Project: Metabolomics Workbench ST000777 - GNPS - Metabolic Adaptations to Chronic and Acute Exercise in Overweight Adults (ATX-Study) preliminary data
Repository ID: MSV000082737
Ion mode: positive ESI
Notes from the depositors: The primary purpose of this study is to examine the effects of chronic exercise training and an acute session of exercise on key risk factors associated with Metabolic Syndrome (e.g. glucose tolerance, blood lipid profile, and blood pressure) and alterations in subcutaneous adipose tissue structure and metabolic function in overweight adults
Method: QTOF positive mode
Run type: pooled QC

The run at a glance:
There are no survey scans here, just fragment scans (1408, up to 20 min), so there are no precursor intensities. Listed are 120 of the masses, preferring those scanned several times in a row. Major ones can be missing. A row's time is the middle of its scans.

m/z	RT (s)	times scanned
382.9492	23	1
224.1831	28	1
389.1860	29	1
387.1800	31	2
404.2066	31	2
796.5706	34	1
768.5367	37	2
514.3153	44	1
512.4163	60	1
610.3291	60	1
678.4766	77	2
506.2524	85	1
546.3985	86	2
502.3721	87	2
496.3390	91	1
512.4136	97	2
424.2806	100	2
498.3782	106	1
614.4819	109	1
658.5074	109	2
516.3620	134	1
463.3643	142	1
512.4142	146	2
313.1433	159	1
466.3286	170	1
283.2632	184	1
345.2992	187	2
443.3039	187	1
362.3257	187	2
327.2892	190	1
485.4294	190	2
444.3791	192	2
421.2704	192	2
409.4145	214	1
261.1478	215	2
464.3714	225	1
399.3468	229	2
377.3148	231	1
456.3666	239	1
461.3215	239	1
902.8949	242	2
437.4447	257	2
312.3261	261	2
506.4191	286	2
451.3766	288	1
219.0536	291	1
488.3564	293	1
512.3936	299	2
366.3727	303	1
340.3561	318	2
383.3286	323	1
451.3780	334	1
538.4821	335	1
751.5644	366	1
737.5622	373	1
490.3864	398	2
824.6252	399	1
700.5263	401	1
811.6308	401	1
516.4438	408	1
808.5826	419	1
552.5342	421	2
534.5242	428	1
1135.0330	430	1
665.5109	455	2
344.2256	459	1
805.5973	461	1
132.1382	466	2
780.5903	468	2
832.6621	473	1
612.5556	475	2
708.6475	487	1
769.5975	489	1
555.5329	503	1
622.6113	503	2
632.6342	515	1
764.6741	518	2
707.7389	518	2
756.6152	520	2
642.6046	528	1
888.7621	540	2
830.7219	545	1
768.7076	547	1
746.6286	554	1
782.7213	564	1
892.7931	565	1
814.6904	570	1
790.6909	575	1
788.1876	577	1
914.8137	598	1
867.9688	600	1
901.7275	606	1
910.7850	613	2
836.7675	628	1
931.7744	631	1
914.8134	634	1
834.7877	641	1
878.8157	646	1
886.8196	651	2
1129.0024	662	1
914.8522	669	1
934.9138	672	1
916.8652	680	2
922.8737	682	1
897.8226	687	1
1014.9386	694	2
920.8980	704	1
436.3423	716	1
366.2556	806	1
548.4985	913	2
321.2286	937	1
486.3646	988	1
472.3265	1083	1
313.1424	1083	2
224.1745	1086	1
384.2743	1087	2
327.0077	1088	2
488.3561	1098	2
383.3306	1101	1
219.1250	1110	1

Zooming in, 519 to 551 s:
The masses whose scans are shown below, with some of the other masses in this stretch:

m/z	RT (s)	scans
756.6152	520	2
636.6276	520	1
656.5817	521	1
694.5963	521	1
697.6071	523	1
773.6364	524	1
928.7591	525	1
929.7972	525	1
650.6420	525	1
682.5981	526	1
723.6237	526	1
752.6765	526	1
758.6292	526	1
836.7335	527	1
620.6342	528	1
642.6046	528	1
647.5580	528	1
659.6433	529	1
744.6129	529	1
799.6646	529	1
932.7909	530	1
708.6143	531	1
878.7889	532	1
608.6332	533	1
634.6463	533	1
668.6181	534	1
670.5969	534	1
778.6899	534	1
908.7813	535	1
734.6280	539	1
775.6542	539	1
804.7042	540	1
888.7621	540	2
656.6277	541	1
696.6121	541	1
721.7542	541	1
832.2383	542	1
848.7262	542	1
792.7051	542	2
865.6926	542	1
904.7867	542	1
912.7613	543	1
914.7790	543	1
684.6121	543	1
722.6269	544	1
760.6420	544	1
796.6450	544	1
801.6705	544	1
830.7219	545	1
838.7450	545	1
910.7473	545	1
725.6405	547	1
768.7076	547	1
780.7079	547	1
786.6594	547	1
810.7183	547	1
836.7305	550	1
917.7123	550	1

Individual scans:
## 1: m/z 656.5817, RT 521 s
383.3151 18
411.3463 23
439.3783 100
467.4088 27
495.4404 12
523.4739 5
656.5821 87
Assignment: triacylglycerol; TG 36:0; C39H74O6; [M+NH4]+.
Peak formulas, by exact mass: 383.3151 C23H43O4+ | 411.3463 C25H47O4+ | 439.3783 C27H51O4+ | 467.4088 C29H55O4+ (loss of C10H23NO2) | 495.4404 C31H59O4+ (loss of C8H19NO2) | 523.4739 C33H63O4+ (loss of C6H15NO2) | 656.5821 C39H78NO6+ precursor

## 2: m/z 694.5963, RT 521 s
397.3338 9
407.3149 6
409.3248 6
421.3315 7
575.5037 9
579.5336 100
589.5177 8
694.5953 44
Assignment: Ion C42H80NO6+, likely [M+NH4]+ of C42H76O6; structure open. Confidence 0.90.
Peak formulas, by exact mass: 397.3338 C24H45O4+ | 407.3149 C25H43O4+ | 421.3315 C26H45O4+ | 575.5037 C37H67O4+ (loss of C5H13NO2) | 579.5336 C37H71O4+ (loss of C5H9NO2) | 589.5177 C38H69O4+ (loss of C4H11NO2) | 694.5953 C42H80NO6+ precursor

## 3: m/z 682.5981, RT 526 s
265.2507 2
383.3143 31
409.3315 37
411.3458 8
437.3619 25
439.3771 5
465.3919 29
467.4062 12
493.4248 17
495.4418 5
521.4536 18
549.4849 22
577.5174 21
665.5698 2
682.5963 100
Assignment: Lipid: TG 38:1 (C41H76O6, [M+NH4]+).
Peak formulas, by exact mass: 383.3143 C23H43O4+ | 409.3315 C25H45O4+ | 411.3458 C25H47O4+ | 437.3619 C27H49O4+ | 439.3771 C27H51O4+ | 465.3919 C29H53O4+ | 493.4248 C31H57O4+ (loss of C10H23NO2) | 495.4418 C31H59O4+ (loss of C10H21NO2) | 521.4536 C33H61O4+ (loss of C8H19NO2) | 549.4849 C35H65O4+ (loss of C6H15NO2) | 577.5174 C37H69O4+ (loss of C4H11NO2) | 665.5698 C41H77O6+ (loss of NH3) | 682.5963 C41H80NO6+ precursor

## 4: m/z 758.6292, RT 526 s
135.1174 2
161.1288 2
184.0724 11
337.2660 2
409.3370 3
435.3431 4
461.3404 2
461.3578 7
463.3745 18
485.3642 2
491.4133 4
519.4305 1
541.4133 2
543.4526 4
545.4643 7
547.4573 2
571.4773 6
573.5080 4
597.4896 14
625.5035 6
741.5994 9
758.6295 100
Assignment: Level 4: C47H84NO6+.
Peak formulas, by exact mass: 135.1174 C10H15+ | 409.3370 C28H43NO+• | 485.3642 C31H49O4+ | 491.4133 C31H55O4+ | 573.5080 C34H69O6+ (loss of C13H15N) | 597.4896 C39H65O4+ (loss of C8H19NO2) | 625.5035 C40H67NO4+• | 741.5994 C47H81O6+ (loss of NH3) | 758.6295 C47H84NO6+ precursor

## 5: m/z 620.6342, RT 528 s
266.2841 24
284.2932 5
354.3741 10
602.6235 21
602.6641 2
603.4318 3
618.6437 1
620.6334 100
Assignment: Composition C41H82NO2+; not identified further. Confidence 1.00.
Peak formulas, by exact mass: 266.2841 C18H36N+ | 284.2932 C18H38NO+ | 354.3741 C23H48NO+ | 602.6235 C41H80NO+ (loss of H2O) | 620.6334 C41H82NO2+ precursor

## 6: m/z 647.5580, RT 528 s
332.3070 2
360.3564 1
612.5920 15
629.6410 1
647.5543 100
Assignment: Tentative composition C39H76NaO5+.

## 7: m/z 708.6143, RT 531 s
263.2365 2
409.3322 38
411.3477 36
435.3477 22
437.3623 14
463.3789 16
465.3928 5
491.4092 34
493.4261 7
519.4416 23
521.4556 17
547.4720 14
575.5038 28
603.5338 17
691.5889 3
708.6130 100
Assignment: triacylglycerol; TG 40:2; C43H78O6; [M+NH4]+.
Peak formulas, by exact mass: 263.2365 C18H31O+ | 409.3322 C25H45O4+ | 411.3477 C25H47O4+ | 435.3477 C27H47O4+ | 437.3623 C27H49O4+ | 463.3789 C29H51O4+ | 465.3928 C29H53O4+ | 491.4092 C31H55O4+ | 493.4261 C31H57O4+ | 519.4416 C33H59O4+ (loss of C10H23NO2) | 521.4556 C33H61O4+ (loss of C10H21NO2) | 547.4720 C35H63O4+ (loss of C8H19NO2) | 575.5038 C37H67O4+ (loss of C6H15NO2) | 603.5338 C39H71O4+ (loss of C4H11NO2) | 691.5889 C43H79O6+ (loss of NH3) | 708.6130 C43H82NO6+ precursor

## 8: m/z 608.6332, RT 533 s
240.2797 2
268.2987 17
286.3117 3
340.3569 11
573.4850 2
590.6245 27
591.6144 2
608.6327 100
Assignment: Ion C40H82NO2+, likely [M+H]+ of C40H81NO2; structure open. Confidence 1.00. Likely class: Fatty Acyls.
Peak formulas, by exact mass: 268.2987 C18H38N+ | 286.3117 C18H40NO+ | 340.3569 C22H46NO+ | 590.6245 C40H80NO+ (loss of H2O) | 608.6327 C40H82NO2+ precursor

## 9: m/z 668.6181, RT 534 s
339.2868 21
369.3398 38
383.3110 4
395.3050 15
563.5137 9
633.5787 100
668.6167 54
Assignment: DG 18:1_20:0, C41H78O5, [M+NH4]+; diacylglycerol by its class-specific fragments. Chain lengths come from the fragments; sn-positions and double-bond positions are open.
Peak formulas, by exact mass: 633.5787 C41H77O4+ (loss of H2O + NH3) | 668.6167 C41H82NO5+ precursor

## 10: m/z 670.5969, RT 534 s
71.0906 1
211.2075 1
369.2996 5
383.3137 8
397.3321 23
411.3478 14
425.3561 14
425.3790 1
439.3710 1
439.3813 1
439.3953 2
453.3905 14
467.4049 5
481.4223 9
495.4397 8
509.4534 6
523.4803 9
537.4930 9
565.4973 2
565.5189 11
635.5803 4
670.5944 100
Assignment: Tentative composition C40H80NO6+. This scan alone may not settle the call. Confidence 0.90.
Peak formulas, by exact mass: 369.2996 C22H41O4+ | 383.3137 C23H43O4+ | 397.3321 C24H45O4+ | 411.3478 C25H47O4+ | 439.3813 C27H51O4+ | 495.4397 C31H59O4+ (loss of C9H21NO2) | 537.4930 C37H63NO+• | 565.5189 C36H69O4+ (loss of C4H11NO2) | 670.5944 C40H80NO6+ precursor

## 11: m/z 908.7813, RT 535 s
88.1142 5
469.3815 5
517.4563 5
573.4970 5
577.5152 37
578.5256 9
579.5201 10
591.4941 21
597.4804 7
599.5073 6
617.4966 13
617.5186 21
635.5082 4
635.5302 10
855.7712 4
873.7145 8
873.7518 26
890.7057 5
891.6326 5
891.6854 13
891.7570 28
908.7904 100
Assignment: Tentative composition C55H104NO8+. What was isolated is the M+2 isotope of that ion.

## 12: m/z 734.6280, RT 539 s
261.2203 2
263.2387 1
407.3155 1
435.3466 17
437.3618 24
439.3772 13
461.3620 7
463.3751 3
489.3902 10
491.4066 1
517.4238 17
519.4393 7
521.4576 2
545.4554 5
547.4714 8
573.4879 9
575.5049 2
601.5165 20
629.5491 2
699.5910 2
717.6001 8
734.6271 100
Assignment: triacylglycerol; TG 42:3; C45H80O6; [M+NH4]+. Sum composition; the individual chains are not resolved.
Peak formulas, by exact mass: 261.2203 C18H29O+ | 263.2387 C18H31O+ | 407.3155 C25H43O4+ | 435.3466 C27H47O4+ | 437.3618 C27H49O4+ | 439.3772 C27H51O4+ | 461.3620 C29H49O4+ | 517.4238 C33H57O4+ | 519.4393 C33H59O4+ | 521.4576 C33H61O4+ | 545.4554 C35H61O4+ (loss of C10H23NO2) | 547.4714 C35H63O4+ (loss of C10H21NO2) | 573.4879 C37H65O4+ (loss of C8H19NO2) | 575.5049 C37H67O4+ (loss of C8H17NO2) | 601.5165 C39H69O4+ (loss of C6H15NO2) | 629.5491 C41H73O4+ (loss of C4H11NO2) | 699.5910 C45H79O5+ (loss of H2O + NH3) | 717.6001 C45H81O6+ (loss of NH3) | 734.6271 C45H84NO6+ precursor

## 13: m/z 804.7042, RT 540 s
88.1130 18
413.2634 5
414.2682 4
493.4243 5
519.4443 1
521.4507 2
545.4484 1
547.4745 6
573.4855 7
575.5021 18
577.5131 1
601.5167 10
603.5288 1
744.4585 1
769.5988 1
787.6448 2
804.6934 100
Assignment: Composition C50H94NO6+; not identified further. Confidence 0.98. Likely class: Glycerolipids.
Peak formulas, by exact mass: 493.4243 C31H57O4+ | 519.4443 C33H59O4+ | 547.4745 C35H63O4+ | 573.4855 C37H65O4+ | 575.5021 C37H67O4+ | 601.5167 C39H69O4+

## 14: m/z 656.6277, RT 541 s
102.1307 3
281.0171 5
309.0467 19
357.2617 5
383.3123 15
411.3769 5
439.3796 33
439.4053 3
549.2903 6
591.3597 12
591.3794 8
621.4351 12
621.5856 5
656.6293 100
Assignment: Composition C42H83NNaO2+; not identified further. Another ion of the same compound would help confirm this.

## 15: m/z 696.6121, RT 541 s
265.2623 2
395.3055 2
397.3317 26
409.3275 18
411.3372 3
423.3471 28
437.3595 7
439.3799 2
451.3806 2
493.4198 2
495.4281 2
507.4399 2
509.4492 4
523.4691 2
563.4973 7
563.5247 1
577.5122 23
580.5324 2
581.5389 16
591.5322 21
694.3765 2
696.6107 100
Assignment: Composition C42H82NO6+; not identified further. Confidence 0.93.
Peak formulas, by exact mass: 397.3317 C24H45O4+ | 423.3471 C26H47O4+ | 439.3799 C27H51O4+ | 451.3806 C28H51O4+ | 507.4399 C32H59O4+ (loss of C10H23NO2) | 523.4691 C33H63O4+ (loss of C9H19NO2) | 580.5324 C36H70NO4+ (loss of C6H12O2) | 591.5322 C38H71O4+ (loss of C4H11NO2) | 696.6107 C42H82NO6+ precursor

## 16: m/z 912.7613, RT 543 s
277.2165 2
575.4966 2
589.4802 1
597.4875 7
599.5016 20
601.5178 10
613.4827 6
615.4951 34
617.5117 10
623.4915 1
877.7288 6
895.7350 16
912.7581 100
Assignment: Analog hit: TG 53:5 | [M+NH4]+ | delta +27.9949 | +CO. 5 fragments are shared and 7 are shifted. That gives C57H98O7 ([M+NH4]+). The link is tentative.
Peak formulas, by exact mass: 589.4802 C37H65O5+ | 599.5016 C39H67O4+ | 601.5178 C39H69O4+ | 613.4827 C39H65O5+ | 615.4951 C39H67O5+ | 617.5117 C39H69O5+ | 895.7350 C57H99O7+ (loss of NH3) | 912.7581 C57H102NO7+ precursor

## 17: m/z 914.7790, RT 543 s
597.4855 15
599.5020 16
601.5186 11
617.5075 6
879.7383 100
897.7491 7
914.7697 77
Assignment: Formula only (level 4): ion C57H104NO7+; adduct uncertain.
Peak formulas, by exact mass: 597.4855 C39H65O4+ | 599.5020 C39H67O4+ | 601.5186 C39H69O4+ | 897.7491 C57H101O7+ (loss of NH3)

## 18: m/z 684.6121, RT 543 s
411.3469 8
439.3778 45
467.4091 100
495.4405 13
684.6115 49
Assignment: triacylglycerol; TG 38:0; C41H78O6; [M+NH4]+. Only the total of carbons and double bonds is known.
Peak formulas, by exact mass: 411.3469 C25H47O4+ | 439.3778 C27H51O4+ | 467.4091 C29H55O4+ | 495.4405 C31H59O4+ (loss of C10H23NO2) | 684.6115 C41H82NO6+ precursor

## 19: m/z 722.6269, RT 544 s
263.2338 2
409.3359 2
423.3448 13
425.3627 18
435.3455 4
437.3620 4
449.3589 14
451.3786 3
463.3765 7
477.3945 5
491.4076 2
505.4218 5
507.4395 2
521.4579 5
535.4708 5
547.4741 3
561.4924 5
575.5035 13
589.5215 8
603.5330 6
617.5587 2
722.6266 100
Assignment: Lipid: TG 41:2 (C44H80O6, [M+NH4]+).
Peak formulas, by exact mass: 423.3448 C26H47O4+ | 425.3627 C26H49O4+ | 435.3455 C27H47O4+ | 437.3620 C27H49O4+ | 451.3786 C28H51O4+ | 463.3765 C29H51O4+ | 477.3945 C30H53O4+ | 491.4076 C31H55O4+ | 507.4395 C32H59O4+ | 521.4579 C33H61O4+ | 535.4708 C34H63O4+ (loss of C10H21NO2) | 547.4741 C35H63O4+ (loss of C9H21NO2) | 561.4924 C36H65O4+ (loss of C8H19NO2) | 575.5035 C37H67O4+ (loss of C7H17NO2) | 589.5215 C38H69O4+ (loss of C6H15NO2) | 603.5330 C39H71O4+ (loss of C5H13NO2) | 722.6266 C44H84NO6+ precursor

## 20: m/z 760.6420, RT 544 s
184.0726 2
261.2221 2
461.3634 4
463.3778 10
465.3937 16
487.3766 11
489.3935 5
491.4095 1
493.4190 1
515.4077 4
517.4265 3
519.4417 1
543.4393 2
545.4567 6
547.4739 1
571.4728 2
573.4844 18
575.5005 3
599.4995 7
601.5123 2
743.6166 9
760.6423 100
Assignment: Lipid: TG 44:4 (C47H82O6, [M+NH4]+).
Peak formulas, by exact mass: 261.2221 C18H29O+ | 461.3634 C29H49O4+ | 463.3778 C29H51O4+ | 465.3937 C29H53O4+ | 487.3766 C31H51O4+ | 489.3935 C31H53O4+ | 491.4095 C31H55O4+ | 515.4077 C33H55O4+ | 517.4265 C33H57O4+ | 519.4417 C33H59O4+ | 543.4393 C35H59O4+ | 545.4567 C35H61O4+ | 547.4739 C35H63O4+ | 571.4728 C37H63O4+ (loss of C10H23NO2) | 573.4844 C37H65O4+ (loss of C10H21NO2) | 575.5005 C37H67O4+ (loss of C10H19NO2) | 743.6166 C47H83O6+ (loss of NH3) | 760.6423 C47H86NO6+ precursor

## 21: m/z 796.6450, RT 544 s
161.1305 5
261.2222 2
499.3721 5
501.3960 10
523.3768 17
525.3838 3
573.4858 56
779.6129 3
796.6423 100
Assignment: Tentative composition C50H86NO6+.
Peak formulas, by exact mass: 261.2222 C18H29O+ | 501.3960 C32H53O4+ | 523.3768 C34H51O4+ | 573.4858 C37H65O4+ | 796.6423 C50H86NO6+ precursor

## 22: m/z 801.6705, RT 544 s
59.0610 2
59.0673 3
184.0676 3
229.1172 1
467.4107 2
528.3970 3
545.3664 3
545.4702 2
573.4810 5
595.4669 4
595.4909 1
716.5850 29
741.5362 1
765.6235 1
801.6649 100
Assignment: Composition C49H89N2O6+; not identified further. Another ion of the same compound would help confirm this. Confidence 0.94.
Peak formulas, by exact mass: 59.0610 C2H7N2+ | 229.1172 C10H17N2O4+ | 467.4107 C29H55O4+ | 545.4702 C34H61N2O3+ | 573.4810 C32H65N2O6+ | 595.4669 C34H63N2O6+ | 595.4909 C36H67O6+ | 716.5850 C44H78NO6+ (loss of C5H11N) | 801.6649 C49H89N2O6+ precursor

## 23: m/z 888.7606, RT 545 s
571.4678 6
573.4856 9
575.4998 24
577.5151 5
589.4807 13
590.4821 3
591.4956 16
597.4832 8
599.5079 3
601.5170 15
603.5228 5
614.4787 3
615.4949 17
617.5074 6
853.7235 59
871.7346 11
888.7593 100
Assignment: Ion C55H102NO7+, likely [M+NH4]+ of C55H98O7; structure open. Confidence 0.96.
Peak formulas, by exact mass: 573.4856 C37H65O4+ | 589.4807 C37H65O5+ | 591.4956 C37H67O5+ | 599.5079 C39H67O4+ | 601.5170 C39H69O4+ | 615.4949 C39H67O5+ | 853.7235 C55H97O6+ (loss of H2O + NH3) | 871.7346 C55H99O7+ (loss of NH3) | 888.7593 C55H102NO7+ precursor

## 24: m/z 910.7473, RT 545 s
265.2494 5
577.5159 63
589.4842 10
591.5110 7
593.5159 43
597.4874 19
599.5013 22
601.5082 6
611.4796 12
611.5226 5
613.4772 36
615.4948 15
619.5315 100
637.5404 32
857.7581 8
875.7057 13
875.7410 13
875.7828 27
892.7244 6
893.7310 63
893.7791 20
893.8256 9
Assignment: Composition C55H101NNaO7+; not identified further. Another ion of the same compound would help confirm this. Confidence 0.97.
Peak formulas, by exact mass: 265.2494 C16H34NaO+ | 591.5110 C39H68NaO2+ | 611.4796 C35H65NO7+• | 613.4772 C37H66NaO5+ | 857.7581 C55H101O6+ (loss of NNaO)

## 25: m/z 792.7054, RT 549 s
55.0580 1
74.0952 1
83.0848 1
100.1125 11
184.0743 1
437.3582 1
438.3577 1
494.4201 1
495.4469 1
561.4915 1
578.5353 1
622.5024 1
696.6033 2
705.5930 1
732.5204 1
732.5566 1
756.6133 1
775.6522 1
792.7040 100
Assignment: Tentative composition C49H94NO6+. Confidence 0.78.
Peak formulas, by exact mass: 83.0848 C6H11+ | 438.3577 C26H48NO4+ | 494.4201 C30H56NO4+ | 561.4915 C36H65O4+ | 622.5024 C37H68NO6+ (loss of C12H26) | 696.6033 C46H80O4+• | 792.7040 C49H94NO6+ precursor

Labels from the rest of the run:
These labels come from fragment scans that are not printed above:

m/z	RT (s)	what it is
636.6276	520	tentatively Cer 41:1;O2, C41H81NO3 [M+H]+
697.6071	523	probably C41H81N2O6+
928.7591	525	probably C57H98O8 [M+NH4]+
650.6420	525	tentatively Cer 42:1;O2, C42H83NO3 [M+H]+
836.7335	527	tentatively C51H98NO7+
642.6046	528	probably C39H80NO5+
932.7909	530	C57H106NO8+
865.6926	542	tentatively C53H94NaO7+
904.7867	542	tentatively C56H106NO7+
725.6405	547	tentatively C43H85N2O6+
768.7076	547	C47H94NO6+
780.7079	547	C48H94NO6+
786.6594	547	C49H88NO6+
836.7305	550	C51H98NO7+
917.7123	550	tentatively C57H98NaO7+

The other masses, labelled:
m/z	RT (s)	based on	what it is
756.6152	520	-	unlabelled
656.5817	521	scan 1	TG 36:0, C39H74O6 [M+NH4]+
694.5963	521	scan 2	probably C42H76O6 [M+NH4]+
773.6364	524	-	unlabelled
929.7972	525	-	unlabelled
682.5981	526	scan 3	TG 38:1, C41H76O6 [M+NH4]+
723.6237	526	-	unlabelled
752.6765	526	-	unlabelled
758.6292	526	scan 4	C47H84NO6+
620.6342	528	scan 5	C41H82NO2+
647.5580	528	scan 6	tentatively C39H76NaO5+
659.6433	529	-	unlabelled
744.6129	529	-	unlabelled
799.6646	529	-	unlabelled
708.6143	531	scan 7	TG 40:2, C43H78O6 [M+NH4]+
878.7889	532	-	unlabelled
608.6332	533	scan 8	probably C40H81NO2 [M+H]+
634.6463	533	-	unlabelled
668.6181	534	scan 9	DG 18:1_20:0, C41H78O5 [M+NH4]+
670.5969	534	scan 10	tentatively C40H80NO6+
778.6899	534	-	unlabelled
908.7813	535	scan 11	perhaps an isotope peak of C55H104NO8+
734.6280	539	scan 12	TG 42:3, C45H80O6 [M+NH4]+
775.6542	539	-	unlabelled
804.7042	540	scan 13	C50H94NO6+
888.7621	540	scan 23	probably C55H98O7 [M+NH4]+
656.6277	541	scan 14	probably C42H83NNaO2+
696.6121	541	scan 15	C42H82NO6+
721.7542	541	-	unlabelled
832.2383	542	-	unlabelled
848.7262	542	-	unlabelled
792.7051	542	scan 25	tentatively C49H94NO6+
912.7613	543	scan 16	probably C57H98O7 [M+NH4]+
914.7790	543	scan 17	C57H104NO7+
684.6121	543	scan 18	TG 38:0, C41H78O6 [M+NH4]+
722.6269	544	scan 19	TG 41:2, C44H80O6 [M+NH4]+
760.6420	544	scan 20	TG 44:4, C47H82O6 [M+NH4]+
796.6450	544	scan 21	tentatively C50H86NO6+
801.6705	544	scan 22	probably C49H89N2O6+
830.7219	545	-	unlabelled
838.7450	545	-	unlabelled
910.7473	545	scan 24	probably C55H101NNaO7+
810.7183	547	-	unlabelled